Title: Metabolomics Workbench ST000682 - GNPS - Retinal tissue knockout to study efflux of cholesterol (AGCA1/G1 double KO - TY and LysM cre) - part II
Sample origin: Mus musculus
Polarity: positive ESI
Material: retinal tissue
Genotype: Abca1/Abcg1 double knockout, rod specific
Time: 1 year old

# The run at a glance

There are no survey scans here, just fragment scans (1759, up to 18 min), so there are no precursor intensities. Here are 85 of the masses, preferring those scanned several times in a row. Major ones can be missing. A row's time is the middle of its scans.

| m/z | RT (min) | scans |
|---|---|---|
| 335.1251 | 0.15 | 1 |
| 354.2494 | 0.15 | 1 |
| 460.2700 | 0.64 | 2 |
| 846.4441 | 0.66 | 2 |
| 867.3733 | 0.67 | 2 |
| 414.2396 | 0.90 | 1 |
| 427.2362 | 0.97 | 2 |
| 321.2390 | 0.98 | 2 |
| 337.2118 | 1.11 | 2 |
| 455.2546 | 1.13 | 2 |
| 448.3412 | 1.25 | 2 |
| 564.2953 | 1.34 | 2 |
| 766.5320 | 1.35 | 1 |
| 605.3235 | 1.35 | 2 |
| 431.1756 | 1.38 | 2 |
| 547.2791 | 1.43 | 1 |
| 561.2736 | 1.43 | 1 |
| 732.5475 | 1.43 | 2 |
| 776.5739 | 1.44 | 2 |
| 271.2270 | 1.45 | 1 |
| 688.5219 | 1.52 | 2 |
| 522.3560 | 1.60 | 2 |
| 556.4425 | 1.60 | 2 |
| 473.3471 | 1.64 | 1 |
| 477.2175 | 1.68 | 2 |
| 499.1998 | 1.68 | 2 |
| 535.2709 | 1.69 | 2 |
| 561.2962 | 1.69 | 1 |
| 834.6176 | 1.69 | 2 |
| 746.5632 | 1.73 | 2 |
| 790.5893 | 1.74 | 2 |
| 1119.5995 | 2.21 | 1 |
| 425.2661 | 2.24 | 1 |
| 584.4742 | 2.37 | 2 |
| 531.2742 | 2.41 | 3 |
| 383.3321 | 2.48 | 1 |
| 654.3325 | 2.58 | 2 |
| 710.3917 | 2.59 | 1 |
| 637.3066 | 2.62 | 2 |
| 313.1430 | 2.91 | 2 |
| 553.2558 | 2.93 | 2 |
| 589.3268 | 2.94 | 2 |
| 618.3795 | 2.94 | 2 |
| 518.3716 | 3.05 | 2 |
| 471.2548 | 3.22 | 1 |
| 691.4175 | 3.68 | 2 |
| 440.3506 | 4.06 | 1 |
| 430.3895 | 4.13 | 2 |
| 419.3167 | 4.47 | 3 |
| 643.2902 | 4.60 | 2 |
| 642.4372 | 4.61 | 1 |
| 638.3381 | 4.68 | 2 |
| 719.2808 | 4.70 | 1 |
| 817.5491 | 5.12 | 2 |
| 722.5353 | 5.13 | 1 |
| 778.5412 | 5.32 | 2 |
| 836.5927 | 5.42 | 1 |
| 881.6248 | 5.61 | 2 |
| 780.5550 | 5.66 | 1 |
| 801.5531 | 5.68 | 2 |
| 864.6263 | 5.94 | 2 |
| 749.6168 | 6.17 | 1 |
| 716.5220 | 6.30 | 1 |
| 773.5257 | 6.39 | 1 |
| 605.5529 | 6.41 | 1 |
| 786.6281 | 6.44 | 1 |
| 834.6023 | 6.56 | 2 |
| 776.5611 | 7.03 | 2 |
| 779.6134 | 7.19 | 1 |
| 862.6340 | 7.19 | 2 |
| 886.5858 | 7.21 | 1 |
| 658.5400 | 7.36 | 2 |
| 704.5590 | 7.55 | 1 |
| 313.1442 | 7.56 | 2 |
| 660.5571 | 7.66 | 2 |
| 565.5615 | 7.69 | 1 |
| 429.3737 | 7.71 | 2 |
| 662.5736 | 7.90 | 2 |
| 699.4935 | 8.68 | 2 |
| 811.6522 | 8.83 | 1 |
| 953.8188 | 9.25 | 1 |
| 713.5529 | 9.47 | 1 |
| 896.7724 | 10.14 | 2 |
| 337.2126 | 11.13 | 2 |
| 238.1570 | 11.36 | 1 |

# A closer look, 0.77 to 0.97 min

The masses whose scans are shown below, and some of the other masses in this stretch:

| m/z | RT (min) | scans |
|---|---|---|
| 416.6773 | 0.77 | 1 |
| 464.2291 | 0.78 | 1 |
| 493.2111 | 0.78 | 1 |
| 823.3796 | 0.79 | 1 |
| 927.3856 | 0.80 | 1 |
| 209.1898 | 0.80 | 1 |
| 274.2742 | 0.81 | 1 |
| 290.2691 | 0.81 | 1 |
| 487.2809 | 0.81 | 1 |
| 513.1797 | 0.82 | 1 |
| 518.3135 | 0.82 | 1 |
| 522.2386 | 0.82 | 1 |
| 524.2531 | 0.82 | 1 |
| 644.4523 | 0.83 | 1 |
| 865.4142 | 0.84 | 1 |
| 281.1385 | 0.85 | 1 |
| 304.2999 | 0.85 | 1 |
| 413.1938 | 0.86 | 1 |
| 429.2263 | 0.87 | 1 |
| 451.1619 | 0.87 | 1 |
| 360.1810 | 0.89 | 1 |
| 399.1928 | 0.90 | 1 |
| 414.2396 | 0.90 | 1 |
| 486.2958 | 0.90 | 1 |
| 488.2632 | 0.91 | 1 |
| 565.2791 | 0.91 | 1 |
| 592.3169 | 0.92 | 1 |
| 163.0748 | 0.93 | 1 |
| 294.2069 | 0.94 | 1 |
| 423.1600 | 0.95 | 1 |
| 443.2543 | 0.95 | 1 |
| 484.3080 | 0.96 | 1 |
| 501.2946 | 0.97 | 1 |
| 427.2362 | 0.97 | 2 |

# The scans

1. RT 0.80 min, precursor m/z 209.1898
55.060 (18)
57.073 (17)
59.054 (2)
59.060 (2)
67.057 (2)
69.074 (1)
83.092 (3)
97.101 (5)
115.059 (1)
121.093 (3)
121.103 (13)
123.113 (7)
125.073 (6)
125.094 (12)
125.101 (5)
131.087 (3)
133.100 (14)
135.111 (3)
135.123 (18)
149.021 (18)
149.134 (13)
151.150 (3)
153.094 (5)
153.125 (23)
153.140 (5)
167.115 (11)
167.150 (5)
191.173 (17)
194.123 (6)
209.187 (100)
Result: By mass alone: 97.101 C7H13+.

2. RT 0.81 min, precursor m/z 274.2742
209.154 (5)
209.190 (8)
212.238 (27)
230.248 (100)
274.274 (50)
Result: Assigned product ions: 230.248 C14H32NO+, 212.238 C14H30N+. C16H36NO2+; most likely C16H35NO2 as [M+H]+. No structure assigned. Estimated probability 0.70.
Ranked candidates: Palmitic acid, CCCCCCCCCCCCCCCC(=O)O as [M+NH4]+: 0.17; 2-hydroxydodecyl-(1-hydroxyethyl)-dimethylazanium, CCCCCCCCCCC(O)C[N+](C)(C)C(C)O as [M]+: 0.04; 1-(1-hydroxyethylamino)tetradecan-2-ol, CCCCCCCCCCCCC(O)CNC(C)O as [M+H]+: 0.03; something else: 0.76

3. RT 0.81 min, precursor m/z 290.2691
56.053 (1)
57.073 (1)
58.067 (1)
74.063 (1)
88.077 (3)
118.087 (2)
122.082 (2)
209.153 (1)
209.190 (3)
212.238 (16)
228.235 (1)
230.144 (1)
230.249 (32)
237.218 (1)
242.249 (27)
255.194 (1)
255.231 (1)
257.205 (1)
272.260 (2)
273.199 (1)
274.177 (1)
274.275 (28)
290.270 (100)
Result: Ion formula C16H36NO3+; adduct and structure open. Estimated probability 0.95. Likely class: Organonitrogen compounds.

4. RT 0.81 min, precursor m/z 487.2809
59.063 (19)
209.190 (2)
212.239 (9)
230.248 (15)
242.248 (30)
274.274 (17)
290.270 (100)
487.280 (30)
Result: Tentative formulas, best first: C27H39N2O6+, score 0.48.

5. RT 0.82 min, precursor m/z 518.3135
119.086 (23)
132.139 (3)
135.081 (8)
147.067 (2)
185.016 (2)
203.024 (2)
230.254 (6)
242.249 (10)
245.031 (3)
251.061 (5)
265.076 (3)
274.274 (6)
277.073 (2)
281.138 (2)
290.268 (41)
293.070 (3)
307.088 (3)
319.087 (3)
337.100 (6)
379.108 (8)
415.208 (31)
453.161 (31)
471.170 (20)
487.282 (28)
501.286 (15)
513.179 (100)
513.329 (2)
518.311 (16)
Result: Precursor loses NH3 to 501.286. By mass alone: 135.081 C9H11O+, 119.086 C9H11+.

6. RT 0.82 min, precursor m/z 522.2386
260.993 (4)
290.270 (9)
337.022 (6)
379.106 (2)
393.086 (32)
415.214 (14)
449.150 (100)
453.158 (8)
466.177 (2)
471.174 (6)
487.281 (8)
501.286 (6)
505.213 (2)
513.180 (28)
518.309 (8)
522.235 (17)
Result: Tentative formulas, best first: C23H40NO10S+, score 0.09.

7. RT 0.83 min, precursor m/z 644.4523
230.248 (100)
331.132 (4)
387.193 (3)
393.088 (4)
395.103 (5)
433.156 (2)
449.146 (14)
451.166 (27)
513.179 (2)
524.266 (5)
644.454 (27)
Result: Tentative formulas, best first: C38H62NO7+, score 0.12.

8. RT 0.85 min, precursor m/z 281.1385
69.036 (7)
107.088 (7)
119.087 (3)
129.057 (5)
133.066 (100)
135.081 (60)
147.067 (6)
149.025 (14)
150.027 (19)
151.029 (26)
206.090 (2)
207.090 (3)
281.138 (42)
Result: Precursor loses C6H10O4 to 135.081. Ion formula C15H21O5+; adduct and structure open. This scan alone may not settle the call. Estimated probability 0.97.

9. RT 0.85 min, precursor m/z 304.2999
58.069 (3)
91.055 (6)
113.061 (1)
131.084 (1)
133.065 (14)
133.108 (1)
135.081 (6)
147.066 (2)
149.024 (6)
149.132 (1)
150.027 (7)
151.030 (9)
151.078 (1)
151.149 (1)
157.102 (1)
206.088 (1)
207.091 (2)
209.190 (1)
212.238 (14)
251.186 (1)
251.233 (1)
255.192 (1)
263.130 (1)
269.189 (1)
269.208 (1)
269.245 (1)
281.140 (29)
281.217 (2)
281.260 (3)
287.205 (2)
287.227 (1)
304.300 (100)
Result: Best ion formula, uncertain: C21H38N+.

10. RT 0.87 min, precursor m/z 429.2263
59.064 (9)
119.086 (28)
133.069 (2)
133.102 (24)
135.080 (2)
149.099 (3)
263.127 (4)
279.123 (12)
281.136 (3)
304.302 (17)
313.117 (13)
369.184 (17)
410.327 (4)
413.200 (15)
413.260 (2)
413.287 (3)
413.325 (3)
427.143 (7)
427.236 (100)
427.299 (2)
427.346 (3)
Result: Best ion formula, uncertain: C25H33O6+. This scan alone may not settle the call. Much of the strong signal is not assigned to this ion.

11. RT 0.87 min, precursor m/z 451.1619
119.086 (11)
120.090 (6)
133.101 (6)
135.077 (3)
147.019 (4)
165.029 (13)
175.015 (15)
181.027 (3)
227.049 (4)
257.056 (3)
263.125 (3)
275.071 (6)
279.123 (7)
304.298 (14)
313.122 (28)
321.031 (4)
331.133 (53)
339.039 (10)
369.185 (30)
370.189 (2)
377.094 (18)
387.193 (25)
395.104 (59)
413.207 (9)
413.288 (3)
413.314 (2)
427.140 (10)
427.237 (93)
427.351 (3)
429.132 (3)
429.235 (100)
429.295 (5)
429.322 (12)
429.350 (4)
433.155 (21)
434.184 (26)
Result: By mass alone: 133.101 C10H13+, 119.086 C9H11+.

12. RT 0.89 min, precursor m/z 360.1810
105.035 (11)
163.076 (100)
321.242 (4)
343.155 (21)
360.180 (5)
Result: Precursor loses NH3 to 343.155. Tentatively Di(propylene glycol) dibenzoate, CC(COCC(C)OC(=O)c1ccccc1)OC(=O)c1ccccc1 or a related isomer (C20H22O5, [M+NH4]+). Estimated probability 0.58.
Ranked candidates for C20H22O5 [M+NH4]+: Di(propylene glycol) dibenzoate, CC(COCC(C)OC(=O)c1ccccc1)OC(=O)c1ccccc1: 0.40; 3-(3-benzoyloxypropoxy)propyl benzoate, O=C(OCCCOCCCOC(=O)c1ccccc1)c1ccccc1: 0.08; 2-(2-benzoyloxypropoxy)propyl benzoate, CC(COC(=O)c1ccccc1)OCC(C)OC(=O)c1ccccc1: 0.04; 2-(1-benzoyloxypropan-2-yloxy)propyl benzoate, CC(COC(=O)c1ccccc1)OC(C)COC(=O)c1ccccc1: 0.03; something else: 0.45

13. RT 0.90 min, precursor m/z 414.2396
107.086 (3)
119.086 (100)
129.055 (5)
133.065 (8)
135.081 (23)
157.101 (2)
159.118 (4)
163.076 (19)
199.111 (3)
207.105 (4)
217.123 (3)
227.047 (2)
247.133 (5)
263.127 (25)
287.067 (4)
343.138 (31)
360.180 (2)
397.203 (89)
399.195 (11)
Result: By mass alone: 135.081 C9H11O+, 129.055 C6H9O3+, 119.086 C9H11+.

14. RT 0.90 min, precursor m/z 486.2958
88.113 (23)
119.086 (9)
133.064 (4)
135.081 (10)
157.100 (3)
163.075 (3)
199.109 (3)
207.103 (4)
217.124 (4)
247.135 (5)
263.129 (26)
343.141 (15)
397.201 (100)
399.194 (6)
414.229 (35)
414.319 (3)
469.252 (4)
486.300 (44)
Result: By mass alone: 135.081 C9H11O+, 119.086 C9H11+.

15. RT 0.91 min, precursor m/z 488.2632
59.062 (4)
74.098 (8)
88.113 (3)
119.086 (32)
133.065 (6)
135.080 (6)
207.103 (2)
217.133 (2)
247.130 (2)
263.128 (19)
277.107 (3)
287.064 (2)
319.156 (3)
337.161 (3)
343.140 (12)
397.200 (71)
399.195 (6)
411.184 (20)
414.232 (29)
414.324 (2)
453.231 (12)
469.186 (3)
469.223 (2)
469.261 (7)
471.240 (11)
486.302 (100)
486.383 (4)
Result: Precursor loses C3H9NO2 to 397.200. By mass alone: 119.086 C9H11+.

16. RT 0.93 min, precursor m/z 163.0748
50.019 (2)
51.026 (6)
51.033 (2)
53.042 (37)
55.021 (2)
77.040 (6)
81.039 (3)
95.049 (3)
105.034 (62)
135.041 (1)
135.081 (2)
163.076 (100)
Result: Best ion formula, uncertain: C10H11O2+. Possibly formed in the source. Estimated probability 0.82.

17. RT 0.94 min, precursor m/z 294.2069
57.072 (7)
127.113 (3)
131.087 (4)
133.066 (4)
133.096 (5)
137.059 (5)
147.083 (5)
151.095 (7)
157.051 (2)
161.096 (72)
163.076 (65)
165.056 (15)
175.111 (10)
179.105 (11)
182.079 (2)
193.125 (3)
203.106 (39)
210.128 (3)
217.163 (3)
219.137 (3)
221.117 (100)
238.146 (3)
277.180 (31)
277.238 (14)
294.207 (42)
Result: Peaks explained: 277.180 C17H25O3+, 221.117 C13H17O3+, 175.111 C12H15O+, 165.056 C9H9O3+, 163.076 C10H11O2+, 161.096 C11H13O+. Ion formula C17H28NO3+; adduct and structure open. Estimated probability 1.00.

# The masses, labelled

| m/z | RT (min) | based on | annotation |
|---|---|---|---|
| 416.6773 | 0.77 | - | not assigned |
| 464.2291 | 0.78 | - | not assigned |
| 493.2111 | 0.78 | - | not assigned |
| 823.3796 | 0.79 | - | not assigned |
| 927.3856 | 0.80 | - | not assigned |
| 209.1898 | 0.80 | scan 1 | not assigned |
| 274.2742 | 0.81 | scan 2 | probably C16H35NO2 [M+H]+ |
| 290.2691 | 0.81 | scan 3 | C16H36NO3+ |
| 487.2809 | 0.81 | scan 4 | not assigned |
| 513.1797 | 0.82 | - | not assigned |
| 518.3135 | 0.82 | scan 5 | not assigned |
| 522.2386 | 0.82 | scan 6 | not assigned |
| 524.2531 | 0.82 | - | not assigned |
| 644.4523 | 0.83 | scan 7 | not assigned |
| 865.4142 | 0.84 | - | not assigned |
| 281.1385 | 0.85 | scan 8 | probably C15H21O5+ |
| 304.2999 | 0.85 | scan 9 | tentatively C21H38N+ |
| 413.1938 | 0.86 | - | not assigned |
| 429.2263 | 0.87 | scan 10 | tentatively C25H33O6+ (the spectrum may be mixed) |
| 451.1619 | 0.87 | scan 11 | not assigned |
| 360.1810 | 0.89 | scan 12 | tentatively Di(propylene glycol) dibenzoate or an isomer, C20H22O5 [M+NH4]+, usually a lab contaminant |
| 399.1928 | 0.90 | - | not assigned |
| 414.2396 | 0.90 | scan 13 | not assigned |
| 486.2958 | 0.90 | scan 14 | not assigned |
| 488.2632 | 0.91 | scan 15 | not assigned |
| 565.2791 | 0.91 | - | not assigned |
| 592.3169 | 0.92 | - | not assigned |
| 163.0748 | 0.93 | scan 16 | tentatively C10H11O2+ |
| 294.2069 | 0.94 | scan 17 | C17H28NO3+ |
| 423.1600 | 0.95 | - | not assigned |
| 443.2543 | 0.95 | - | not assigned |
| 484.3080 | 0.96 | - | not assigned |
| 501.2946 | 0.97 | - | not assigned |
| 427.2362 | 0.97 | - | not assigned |